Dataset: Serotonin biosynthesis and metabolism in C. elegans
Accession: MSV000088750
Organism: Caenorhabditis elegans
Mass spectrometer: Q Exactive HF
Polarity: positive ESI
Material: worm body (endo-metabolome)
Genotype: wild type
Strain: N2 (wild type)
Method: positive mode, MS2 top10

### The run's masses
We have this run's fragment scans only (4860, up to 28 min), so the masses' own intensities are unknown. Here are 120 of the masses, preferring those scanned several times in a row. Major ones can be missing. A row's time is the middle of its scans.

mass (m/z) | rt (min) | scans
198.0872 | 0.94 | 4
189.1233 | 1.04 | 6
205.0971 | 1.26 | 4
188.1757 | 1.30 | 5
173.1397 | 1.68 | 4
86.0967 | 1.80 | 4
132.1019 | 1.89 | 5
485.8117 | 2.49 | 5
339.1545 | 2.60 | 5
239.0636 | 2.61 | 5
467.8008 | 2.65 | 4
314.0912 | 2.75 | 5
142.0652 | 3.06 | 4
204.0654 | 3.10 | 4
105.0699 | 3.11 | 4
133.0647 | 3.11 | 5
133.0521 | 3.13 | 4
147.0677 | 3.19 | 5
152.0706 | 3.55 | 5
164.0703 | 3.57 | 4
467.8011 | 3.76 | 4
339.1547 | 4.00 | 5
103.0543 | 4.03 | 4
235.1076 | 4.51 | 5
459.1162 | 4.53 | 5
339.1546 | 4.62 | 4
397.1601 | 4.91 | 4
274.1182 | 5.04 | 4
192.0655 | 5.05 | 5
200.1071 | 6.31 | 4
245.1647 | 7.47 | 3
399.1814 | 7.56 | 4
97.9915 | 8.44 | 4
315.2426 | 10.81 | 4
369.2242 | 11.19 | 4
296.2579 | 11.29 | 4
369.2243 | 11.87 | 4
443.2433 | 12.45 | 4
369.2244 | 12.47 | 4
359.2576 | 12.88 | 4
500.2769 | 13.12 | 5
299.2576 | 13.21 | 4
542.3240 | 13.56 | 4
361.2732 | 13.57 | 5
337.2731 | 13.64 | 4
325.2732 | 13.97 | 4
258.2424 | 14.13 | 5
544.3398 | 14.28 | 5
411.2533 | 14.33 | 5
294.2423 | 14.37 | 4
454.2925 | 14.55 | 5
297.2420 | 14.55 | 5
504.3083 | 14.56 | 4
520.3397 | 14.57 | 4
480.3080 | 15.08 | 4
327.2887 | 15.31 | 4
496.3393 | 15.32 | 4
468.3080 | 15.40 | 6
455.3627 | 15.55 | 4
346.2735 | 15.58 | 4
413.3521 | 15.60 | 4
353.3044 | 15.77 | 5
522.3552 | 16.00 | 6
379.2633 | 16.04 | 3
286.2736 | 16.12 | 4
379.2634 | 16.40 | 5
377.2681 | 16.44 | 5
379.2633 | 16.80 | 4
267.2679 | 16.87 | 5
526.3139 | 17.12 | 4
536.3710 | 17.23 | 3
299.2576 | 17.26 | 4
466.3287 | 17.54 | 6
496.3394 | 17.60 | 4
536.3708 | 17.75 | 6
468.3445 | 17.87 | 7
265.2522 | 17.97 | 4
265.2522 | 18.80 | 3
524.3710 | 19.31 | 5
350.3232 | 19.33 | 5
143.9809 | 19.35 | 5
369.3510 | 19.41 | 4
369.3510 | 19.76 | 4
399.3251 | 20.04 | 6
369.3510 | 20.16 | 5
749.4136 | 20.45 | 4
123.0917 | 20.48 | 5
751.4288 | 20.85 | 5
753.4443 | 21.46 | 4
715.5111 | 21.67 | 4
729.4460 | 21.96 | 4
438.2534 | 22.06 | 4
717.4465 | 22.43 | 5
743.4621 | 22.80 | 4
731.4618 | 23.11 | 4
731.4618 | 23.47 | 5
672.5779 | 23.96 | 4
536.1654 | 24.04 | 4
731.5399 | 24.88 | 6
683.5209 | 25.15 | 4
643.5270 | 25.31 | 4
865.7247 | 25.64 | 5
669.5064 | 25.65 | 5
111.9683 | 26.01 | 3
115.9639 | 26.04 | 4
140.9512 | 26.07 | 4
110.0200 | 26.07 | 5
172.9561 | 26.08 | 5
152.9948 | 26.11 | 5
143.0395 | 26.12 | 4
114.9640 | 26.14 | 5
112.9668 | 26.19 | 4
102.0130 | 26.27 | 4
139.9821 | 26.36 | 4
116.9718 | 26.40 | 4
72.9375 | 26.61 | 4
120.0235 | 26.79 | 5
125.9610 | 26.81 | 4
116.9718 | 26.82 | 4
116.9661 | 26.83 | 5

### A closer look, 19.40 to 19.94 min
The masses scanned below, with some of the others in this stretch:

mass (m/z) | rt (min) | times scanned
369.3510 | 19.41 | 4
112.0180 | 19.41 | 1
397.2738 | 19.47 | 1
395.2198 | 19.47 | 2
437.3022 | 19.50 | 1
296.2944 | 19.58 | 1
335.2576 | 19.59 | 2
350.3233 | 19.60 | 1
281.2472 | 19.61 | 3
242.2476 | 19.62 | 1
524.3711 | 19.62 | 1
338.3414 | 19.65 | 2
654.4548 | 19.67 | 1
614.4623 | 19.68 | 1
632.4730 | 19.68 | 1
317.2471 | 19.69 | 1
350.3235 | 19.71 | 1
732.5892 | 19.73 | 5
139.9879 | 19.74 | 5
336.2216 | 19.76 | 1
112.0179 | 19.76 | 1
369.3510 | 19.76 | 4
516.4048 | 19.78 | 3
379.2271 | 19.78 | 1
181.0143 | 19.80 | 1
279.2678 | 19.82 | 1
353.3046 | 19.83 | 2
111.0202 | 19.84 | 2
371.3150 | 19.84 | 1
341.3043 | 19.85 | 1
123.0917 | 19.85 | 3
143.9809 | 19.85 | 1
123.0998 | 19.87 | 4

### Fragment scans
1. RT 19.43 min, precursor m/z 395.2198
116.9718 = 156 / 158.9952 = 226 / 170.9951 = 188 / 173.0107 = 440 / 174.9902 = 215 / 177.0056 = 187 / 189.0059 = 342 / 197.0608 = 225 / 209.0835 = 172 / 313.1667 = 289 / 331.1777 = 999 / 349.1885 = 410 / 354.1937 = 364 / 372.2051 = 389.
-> Not annotated.

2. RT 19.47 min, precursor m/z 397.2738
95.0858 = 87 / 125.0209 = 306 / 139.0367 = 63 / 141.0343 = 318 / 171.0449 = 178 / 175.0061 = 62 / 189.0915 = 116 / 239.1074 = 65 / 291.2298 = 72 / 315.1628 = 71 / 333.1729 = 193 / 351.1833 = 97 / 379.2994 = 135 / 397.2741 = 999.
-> By mass alone: 95.0858 C7H11+.

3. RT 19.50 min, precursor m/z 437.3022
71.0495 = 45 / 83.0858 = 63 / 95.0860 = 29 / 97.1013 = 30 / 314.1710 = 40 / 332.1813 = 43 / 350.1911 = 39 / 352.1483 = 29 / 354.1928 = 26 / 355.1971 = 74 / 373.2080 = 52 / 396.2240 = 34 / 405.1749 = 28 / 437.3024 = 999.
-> By mass alone: 97.1013 C7H13+, 95.0860 C7H11+, 83.0858 C6H11+, 71.0495 C4H7O+.

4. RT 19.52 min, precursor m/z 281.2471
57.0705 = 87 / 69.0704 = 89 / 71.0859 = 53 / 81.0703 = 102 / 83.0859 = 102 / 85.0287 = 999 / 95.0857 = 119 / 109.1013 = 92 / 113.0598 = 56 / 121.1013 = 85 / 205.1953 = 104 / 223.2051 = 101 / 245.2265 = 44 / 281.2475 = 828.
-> Ion C18H33O2+, likely [M+H]+ of C18H32O2; structure open.
Peak assignments:
- 281.2475 C18H33O2+ precursor
- 245.2265 C18H29+ (loss of 2 H2O)
- 223.2051 C15H27O+ (loss of C3H6O)
- 205.1953 C15H25+ (loss of C3H8O2)
- 121.1013 C9H13+ (loss of C9H20O2)
- 113.0598 C6H9O2+ (loss of C12H24)
- 109.1013 C8H13+ (loss of C10H20O2)
- 95.0857 C7H11+ (loss of C11H22O2)
- 85.0287 C4H5O2+ (loss of C14H28)
- 83.0859 C6H11+ (loss of C12H22O2)
- 81.0703 C6H9+
- 71.0859 C5H11+
- 69.0704 C5H9+
- 57.0705 C4H9+
Candidates for C18H32O2 [M+H]+, with the chance of each:
- CCCCCCCCCCCCC1CC(=O)C=C(C)O1 (in silico): 0.14
- 5,5-dihexylcyclohexane-1,3-dione, CCCCCCC1(CCCCCC)CC(=O)CC(=O)C1: 0.04
- not listed: 0.82

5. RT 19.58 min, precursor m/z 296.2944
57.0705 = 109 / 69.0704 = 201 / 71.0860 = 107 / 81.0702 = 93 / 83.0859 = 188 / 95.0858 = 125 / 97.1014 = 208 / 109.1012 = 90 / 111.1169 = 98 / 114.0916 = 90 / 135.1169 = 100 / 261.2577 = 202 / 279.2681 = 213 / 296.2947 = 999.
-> Level 3: related to FA 22:1 amide, with -C3H6 (-42.0470 Da). That gives C19H37NO ([M+H]+). Probably C3H6 fewer (shorter chain); the site is not known.
Peak assignments:
- 296.2947 C19H38NO+ precursor
- 279.2681 C19H35O+ (loss of NH3)
- 261.2577 C19H33+ (loss of H2O + NH3)
- 135.1169 C10H15+
- 114.0916 C6H12NO+ (loss of C13H26)
- 111.1169 C8H15+ (loss of C11H23NO)
- 109.1012 C8H13+ (loss of C11H25NO)
- 97.1014 C7H13+ (loss of C12H25NO)
- 95.0858 C7H11+
- 83.0859 C6H11+
- 81.0702 C6H9+
- 71.0860 C5H11+
- 69.0704 C5H9+
- 57.0705 C4H9+

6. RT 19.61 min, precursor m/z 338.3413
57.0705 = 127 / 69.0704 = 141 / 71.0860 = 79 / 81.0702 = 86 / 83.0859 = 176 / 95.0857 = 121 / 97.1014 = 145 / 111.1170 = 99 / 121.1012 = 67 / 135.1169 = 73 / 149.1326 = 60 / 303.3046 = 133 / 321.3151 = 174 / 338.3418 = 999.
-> C22H43NO, seen as [M+H]+: FA 22:1 amide.
Peak assignments:
- 338.3418 C22H44NO+ precursor
- 321.3151 C22H41O+ (loss of NH3)
- 303.3046 C22H39+ (loss of H2O + NH3)
- 149.1326 C11H17+
- 135.1169 C10H15+
- 121.1012 C9H13+
- 111.1170 C8H15+
- 97.1014 C7H13+
- 95.0857 C7H11+
- 83.0859 C6H11+
- 81.0702 C6H9+
- 71.0860 C5H11+
- 69.0704 C5H9+
- 57.0705 C4H9+

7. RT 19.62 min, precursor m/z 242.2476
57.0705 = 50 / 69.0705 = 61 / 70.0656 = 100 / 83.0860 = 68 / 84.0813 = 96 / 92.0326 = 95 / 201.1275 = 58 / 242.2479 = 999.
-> Ion C15H32NO+, likely [M+H]+ of C15H31NO; structure open.
Peak assignments:
- 242.2479 C15H32NO+ precursor
- 84.0813 C5H10N+ (loss of C10H22O)
- 83.0860 C6H11+ (loss of C9H21NO)
- 70.0656 C4H8N+ (loss of C11H24O)
- 69.0705 C5H9+ (loss of C10H23NO)
- 57.0705 C4H9+ (loss of C11H23NO)
Candidates for C15H31NO [M+H]+, with the chance of each:
- octapinol, CCCC(CCC)CC1CCN(CCO)CC1: 0.31
- not listed: 0.69

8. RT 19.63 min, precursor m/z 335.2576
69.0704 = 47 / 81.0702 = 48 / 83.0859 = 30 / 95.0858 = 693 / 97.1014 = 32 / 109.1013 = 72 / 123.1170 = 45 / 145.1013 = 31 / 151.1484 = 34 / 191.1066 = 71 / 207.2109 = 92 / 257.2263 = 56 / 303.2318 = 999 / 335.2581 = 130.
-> The ion is C21H35O3+.
Peak assignments:
- 335.2581 C21H35O3+ precursor
- 303.2318 C20H31O2+ (loss of CH4O)
- 257.2263 C19H29+ (loss of C2H6O3)
- 207.2109 C15H27+ (loss of C6H8O3)
- 191.1066 C12H15O2+ (loss of C9H20O)
- 123.1170 C9H15+
- 109.1013 C8H13+
- 95.0858 C7H11+
- 81.0702 C6H9+
- 69.0704 C5H9+

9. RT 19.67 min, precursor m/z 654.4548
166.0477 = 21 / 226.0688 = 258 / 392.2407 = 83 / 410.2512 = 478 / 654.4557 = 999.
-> Ion C34H65NNaO9+, likely [M+Na]+ of C34H65NO9; structure open. This ion alone may not settle the call.
Peak assignments:
- 654.4557 C34H65NNaO9+ precursor
- 410.2512 C20H37NNaO6+
- 392.2407 C20H35NNaO5+
- 226.0688 C8H13NNaO5+
- 166.0477 C6H9NNaO3+

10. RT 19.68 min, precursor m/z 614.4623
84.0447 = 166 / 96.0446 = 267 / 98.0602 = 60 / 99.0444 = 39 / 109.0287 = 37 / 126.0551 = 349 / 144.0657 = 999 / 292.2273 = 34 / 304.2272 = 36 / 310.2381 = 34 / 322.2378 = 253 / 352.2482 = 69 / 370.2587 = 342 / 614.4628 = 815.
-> The ion is C34H64NO8+. This ion alone may not settle the call.
Peak assignments:
- 614.4628 C34H64NO8+ precursor
- 370.2587 C20H36NO5+
- 352.2482 C20H34NO4+
- 322.2378 C19H32NO3+
- 144.0657 C6H10NO3+
- 126.0551 C6H8NO2+
- 98.0602 C5H8NO+
- 96.0446 C5H6NO+
- 84.0447 C4H6NO+

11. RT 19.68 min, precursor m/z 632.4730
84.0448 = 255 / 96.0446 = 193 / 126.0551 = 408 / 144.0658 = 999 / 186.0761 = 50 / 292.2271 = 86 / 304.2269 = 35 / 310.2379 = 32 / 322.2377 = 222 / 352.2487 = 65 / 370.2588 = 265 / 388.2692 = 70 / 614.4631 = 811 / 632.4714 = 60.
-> Appears at about the same time as scan 9, and the two masses fit one molecule, C34H65NO9, as [M+Na]+ there and [M+H]+ here. That would make the ion C34H66NO9+.
Peak assignments:
- 632.4714 C34H66NO9+ precursor
- 614.4631 C34H64NO8+ (loss of H2O)
- 388.2692 C20H38NO6+
- 370.2588 C20H36NO5+
- 322.2377 C19H32NO3+
- 292.2271 C18H30NO2+
- 186.0761 C8H12NO4+
- 144.0658 C6H10NO3+
- 126.0551 C6H8NO2+
- 96.0446 C5H6NO+
- 84.0448 C4H6NO+
Candidates for C34H65NO9 [M+H]+, with the chance of each:
- CCCCCCCCCCCC(O)CC(=O)NC1C(O)OC(CO)C(O)C1OC(=O)CC(O)CCCCCCCCCCC (in silico): 0.12
- CCCCCCCCCCCC(O)CC(=O)OC(CCCCCCCCCCC)CC(=O)NC(C=O)C(O)C(O)C(O)CO: 0.08
- not listed: 0.80

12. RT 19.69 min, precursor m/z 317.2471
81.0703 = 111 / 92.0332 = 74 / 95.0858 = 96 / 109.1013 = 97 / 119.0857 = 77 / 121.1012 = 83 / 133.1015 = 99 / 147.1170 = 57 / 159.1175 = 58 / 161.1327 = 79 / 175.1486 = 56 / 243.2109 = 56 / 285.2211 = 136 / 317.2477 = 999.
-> The ion is C21H33O2+.
Peak assignments:
- 317.2477 C21H33O2+ precursor
- 285.2211 C20H29O+ (loss of CH4O)
- 243.2109 C18H27+ (loss of C3H6O2)
- 175.1486 C13H19+ (loss of C8H14O2)
- 161.1327 C12H17+ (loss of C9H16O2)
- 159.1175 C12H15+ (loss of C9H18O2)
- 147.1170 C11H15+ (loss of C10H18O2)
- 133.1015 C10H13+ (loss of C11H20O2)
- 121.1012 C9H13+ (loss of C12H20O2)
- 119.0857 C9H11+ (loss of C12H22O2)
- 109.1013 C8H13+
- 95.0858 C7H11+
- 81.0703 C6H9+

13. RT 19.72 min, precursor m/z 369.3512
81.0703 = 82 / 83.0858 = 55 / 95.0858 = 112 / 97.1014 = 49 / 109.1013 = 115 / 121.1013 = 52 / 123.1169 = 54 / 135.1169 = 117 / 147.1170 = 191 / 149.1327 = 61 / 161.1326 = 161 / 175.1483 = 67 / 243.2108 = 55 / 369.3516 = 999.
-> The ion is C27H45+.
Peak assignments:
- 369.3516 C27H45+ precursor
- 243.2108 C18H27+ (loss of C9H18)
- 175.1483 C13H19+ (loss of C14H26)
- 161.1326 C12H17+
- 149.1327 C11H17+
- 147.1170 C11H15+
- 135.1169 C10H15+
- 123.1169 C9H15+
- 121.1013 C9H13+
- 109.1013 C8H13+
- 97.1014 C7H13+
- 95.0858 C7H11+
- 83.0858 C6H11+
- 81.0703 C6H9+

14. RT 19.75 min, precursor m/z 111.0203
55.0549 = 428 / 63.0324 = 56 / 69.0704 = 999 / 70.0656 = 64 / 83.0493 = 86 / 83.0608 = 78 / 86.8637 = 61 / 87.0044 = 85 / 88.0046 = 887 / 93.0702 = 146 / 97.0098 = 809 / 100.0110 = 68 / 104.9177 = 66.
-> Unassigned.

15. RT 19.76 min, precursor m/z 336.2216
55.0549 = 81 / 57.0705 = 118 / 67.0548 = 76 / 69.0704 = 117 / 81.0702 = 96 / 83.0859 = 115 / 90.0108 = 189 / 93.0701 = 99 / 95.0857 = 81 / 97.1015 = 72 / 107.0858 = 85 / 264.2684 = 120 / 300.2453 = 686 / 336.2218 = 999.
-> Losses from the precursor: HCl to 300.2453. By mass alone: 107.0858 C8H11+, 97.1015 C7H13+, 95.0857 C7H11+, 93.0701 C7H9+, 83.0859 C6H11+, 81.0702 C6H9+, 69.0704 C5H9+, 67.0548 C5H7+, 57.0705 C4H9+, 55.0549 C4H7+.

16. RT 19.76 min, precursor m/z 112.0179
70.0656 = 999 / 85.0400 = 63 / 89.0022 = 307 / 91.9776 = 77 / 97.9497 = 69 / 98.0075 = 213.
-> No confident match or formula.

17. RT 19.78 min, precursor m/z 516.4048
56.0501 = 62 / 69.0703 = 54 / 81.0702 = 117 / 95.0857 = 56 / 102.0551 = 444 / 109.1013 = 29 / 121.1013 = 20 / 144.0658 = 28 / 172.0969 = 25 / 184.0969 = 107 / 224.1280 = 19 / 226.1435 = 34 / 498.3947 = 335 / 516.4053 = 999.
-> The ion is C32H54NO4+.
Peak assignments:
- 516.4053 C32H54NO4+ precursor
- 498.3947 C32H52NO3+ (loss of H2O)
- 226.1435 C12H20NO3+
- 224.1280 C12H18NO3+
- 184.0969 C9H14NO3+
- 172.0969 C8H14NO3+
- 144.0658 C6H10NO3+
- 121.1013 C9H13+
- 109.1013 C8H13+
- 102.0551 C4H8NO2+
- 95.0857 C7H11+
- 81.0702 C6H9+
- 69.0703 C5H9+
- 56.0501 C3H6N+

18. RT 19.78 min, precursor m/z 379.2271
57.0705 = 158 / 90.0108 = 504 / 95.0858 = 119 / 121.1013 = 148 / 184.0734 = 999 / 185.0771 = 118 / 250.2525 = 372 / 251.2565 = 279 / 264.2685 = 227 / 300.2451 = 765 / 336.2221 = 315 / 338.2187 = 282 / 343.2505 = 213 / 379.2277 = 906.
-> Losses from the precursor: HCl to 343.2505, HNCO to 336.2221. By mass alone: 121.1013 C9H13+, 95.0858 C7H11+, 57.0705 C4H9+.

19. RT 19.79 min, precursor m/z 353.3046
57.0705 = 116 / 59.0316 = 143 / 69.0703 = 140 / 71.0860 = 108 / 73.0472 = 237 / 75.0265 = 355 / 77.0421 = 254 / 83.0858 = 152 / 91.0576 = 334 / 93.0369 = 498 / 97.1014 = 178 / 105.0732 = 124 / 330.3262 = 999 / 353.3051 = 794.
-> The ion is C22H41O3+. This ion alone may not settle the call. Much of the strong signal is not assigned to this ion.

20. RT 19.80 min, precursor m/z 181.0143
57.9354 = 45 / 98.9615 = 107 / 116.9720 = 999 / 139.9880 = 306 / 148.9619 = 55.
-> Reads as inorganic or metal-containing ion.

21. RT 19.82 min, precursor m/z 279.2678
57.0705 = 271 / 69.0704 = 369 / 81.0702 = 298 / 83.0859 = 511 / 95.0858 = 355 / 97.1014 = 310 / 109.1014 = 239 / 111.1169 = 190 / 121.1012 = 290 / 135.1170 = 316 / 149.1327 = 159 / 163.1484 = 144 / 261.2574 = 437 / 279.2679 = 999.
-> The ion is C19H35O+.
Peak assignments:
- 279.2679 C19H35O+ precursor
- 261.2574 C19H33+ (loss of H2O)
- 163.1484 C12H19+ (loss of C7H16O)
- 149.1327 C11H17+ (loss of C8H18O)
- 135.1170 C10H15+ (loss of C9H20O)
- 121.1012 C9H13+ (loss of C10H22O)
- 111.1169 C8H15+ (loss of C11H20O)
- 109.1014 C8H13+ (loss of C11H22O)
- 97.1014 C7H13+ (loss of C12H22O)
- 95.0858 C7H11+ (loss of C12H24O)
- 83.0859 C6H11+ (loss of C13H24O)
- 81.0702 C6H9+ (loss of C13H26O)
- 69.0704 C5H9+
- 57.0705 C4H9+

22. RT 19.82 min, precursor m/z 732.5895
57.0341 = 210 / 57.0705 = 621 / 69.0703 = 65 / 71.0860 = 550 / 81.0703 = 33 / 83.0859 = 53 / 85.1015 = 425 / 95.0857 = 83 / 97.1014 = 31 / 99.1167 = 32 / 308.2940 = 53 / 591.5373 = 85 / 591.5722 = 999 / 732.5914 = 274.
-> The ion is C41H83NO7P+.
Peak assignments:
- 732.5914 C41H83NO7P+ precursor
- 591.5722 C39H75O3+ (loss of C2H8NO4P)
- 591.5373 C38H71O4+
- 95.0857 C7H11+
- 85.1015 C6H13+
- 83.0859 C6H11+
- 71.0860 C5H11+
- 69.0703 C5H9+
- 57.0705 C4H9+
- 57.0341 C3H5O+

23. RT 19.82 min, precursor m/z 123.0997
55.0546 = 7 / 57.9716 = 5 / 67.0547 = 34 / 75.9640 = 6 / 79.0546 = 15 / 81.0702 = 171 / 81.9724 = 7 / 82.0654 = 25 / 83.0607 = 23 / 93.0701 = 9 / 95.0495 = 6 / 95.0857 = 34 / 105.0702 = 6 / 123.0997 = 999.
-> No confident match or formula.

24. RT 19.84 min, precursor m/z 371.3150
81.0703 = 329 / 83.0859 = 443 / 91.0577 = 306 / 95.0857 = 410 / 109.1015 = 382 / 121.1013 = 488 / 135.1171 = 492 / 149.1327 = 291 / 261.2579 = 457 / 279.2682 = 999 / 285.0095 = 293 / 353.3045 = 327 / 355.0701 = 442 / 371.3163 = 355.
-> A weak lead: MG 19:1, C22H42O4, [M+H]+.
Peak assignments:
- 371.3163 C22H43O4+ precursor
- 353.3045 C22H41O3+ (loss of H2O)
- 279.2682 C19H35O+ (loss of C3H8O3)
- 261.2579 C19H33+
- 149.1327 C11H17+
- 135.1171 C10H15+
- 121.1013 C9H13+
- 109.1015 C8H13+
- 95.0857 C7H11+
- 83.0859 C6H11+
- 81.0703 C6H9+

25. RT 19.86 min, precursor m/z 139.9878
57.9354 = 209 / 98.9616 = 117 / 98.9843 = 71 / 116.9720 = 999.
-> Reads as inorganic or metal-containing ion.

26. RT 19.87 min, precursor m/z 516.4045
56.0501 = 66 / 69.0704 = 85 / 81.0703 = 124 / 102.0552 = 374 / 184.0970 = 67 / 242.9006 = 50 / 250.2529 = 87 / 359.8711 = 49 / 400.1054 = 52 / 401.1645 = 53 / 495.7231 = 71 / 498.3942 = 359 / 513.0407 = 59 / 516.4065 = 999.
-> The ion is C32H54NO4+.
Peak assignments:
- 516.4065 C32H54NO4+ precursor
- 498.3942 C32H52NO3+ (loss of H2O)
- 250.2529 C17H32N+
- 184.0970 C9H14NO3+
- 102.0552 C4H8NO2+
- 81.0703 C6H9+
- 69.0704 C5H9+
- 56.0501 C3H6N+

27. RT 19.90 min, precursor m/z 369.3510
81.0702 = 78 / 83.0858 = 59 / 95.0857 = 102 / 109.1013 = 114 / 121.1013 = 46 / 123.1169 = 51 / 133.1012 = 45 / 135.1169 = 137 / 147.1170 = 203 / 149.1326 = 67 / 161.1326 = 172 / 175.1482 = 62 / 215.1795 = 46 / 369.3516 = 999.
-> The ion is C27H45+.
Peak assignments:
- 369.3516 C27H45+ precursor
- 215.1795 C16H23+ (loss of C11H22)
- 175.1482 C13H19+ (loss of C14H26)
- 161.1326 C12H17+
- 149.1326 C11H17+
- 147.1170 C11H15+
- 135.1169 C10H15+
- 133.1012 C10H13+
- 123.1169 C9H15+
- 121.1013 C9H13+
- 109.1013 C8H13+
- 95.0857 C7H11+
- 83.0858 C6H11+
- 81.0702 C6H9+

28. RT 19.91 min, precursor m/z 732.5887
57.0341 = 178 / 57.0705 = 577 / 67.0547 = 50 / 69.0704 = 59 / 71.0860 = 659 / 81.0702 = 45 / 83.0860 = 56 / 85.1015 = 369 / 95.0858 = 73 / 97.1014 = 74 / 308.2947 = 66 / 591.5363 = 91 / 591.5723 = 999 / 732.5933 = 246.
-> The ion is C41H83NO7P+.
Peak assignments:
- 732.5933 C41H83NO7P+ precursor
- 591.5723 C39H75O3+ (loss of C2H8NO4P)
- 591.5363 C38H71O4+
- 308.2947 C20H38NO+
- 97.1014 C7H13+
- 95.0858 C7H11+
- 85.1015 C6H13+
- 83.0860 C6H11+
- 81.0702 C6H9+
- 71.0860 C5H11+
- 69.0704 C5H9+
- 67.0547 C5H7+
- 57.0705 C4H9+
- 57.0341 C3H5O+

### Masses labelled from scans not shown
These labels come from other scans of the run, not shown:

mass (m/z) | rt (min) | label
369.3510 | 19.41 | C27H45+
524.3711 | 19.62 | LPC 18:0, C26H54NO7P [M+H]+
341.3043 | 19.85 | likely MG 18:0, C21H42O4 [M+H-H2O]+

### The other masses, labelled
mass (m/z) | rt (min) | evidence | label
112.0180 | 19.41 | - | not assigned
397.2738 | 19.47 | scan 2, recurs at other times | not assigned (perhaps background, or a peak's tail)
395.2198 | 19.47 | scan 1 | not assigned
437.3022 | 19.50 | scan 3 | not assigned
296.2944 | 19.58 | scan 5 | probably C19H37NO [M+H]+
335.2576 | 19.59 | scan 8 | C21H35O3+
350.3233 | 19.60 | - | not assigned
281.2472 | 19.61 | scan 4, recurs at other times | probably C18H32O2 [M+H]+ (perhaps background, or a peak's tail)
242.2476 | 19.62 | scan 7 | probably C15H31NO [M+H]+
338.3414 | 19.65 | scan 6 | putatively FA 22:1 amide, C22H43NO [M+H]+, usually a lab contaminant
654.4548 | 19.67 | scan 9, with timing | probably [M+Na]+ of the molecule that gives 632.4730 (C34H65NO9)
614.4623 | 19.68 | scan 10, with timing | probably [M+H-H2O]+ of the molecule that gives 632.4730 (C34H65NO9)
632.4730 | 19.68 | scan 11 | probably C34H65NO9 [M+H]+
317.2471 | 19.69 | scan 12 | C21H33O2+
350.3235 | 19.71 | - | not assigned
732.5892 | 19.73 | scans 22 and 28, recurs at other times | C41H83NO7P+ (perhaps background, or a peak's tail)
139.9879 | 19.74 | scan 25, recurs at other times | probably an inorganic or metal-containing ion (perhaps background, or a peak's tail)
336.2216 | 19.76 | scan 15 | not assigned
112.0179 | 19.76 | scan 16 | not assigned
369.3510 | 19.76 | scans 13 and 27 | C27H45+
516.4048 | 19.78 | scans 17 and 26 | C32H54NO4+
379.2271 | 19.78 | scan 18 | not assigned
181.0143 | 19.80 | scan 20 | probably an inorganic or metal-containing ion
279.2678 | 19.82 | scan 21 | C19H35O+
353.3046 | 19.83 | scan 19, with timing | probably [M+H-H2O]+ of the molecule that gives 371.3150 (tentatively MG 19:1)
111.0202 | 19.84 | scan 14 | not assigned
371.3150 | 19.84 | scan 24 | tentatively MG 19:1, C22H42O4 [M+H]+
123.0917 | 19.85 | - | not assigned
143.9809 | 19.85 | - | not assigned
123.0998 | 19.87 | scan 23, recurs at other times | not assigned (perhaps background, or a peak's tail)

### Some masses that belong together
- At 19.68 min, 3 masses probably come from one molecule, C34H65NO9: 632.4730 [M+H]+, 654.4548 [M+Na]+ and 614.4623 [M+H-H2O]+.
- At 19.84 min, 2 masses probably come from one molecule, tentatively MG 19:1 (C22H42O4): 371.3150 [M+H]+ and 353.3046 [M+H-H2O]+.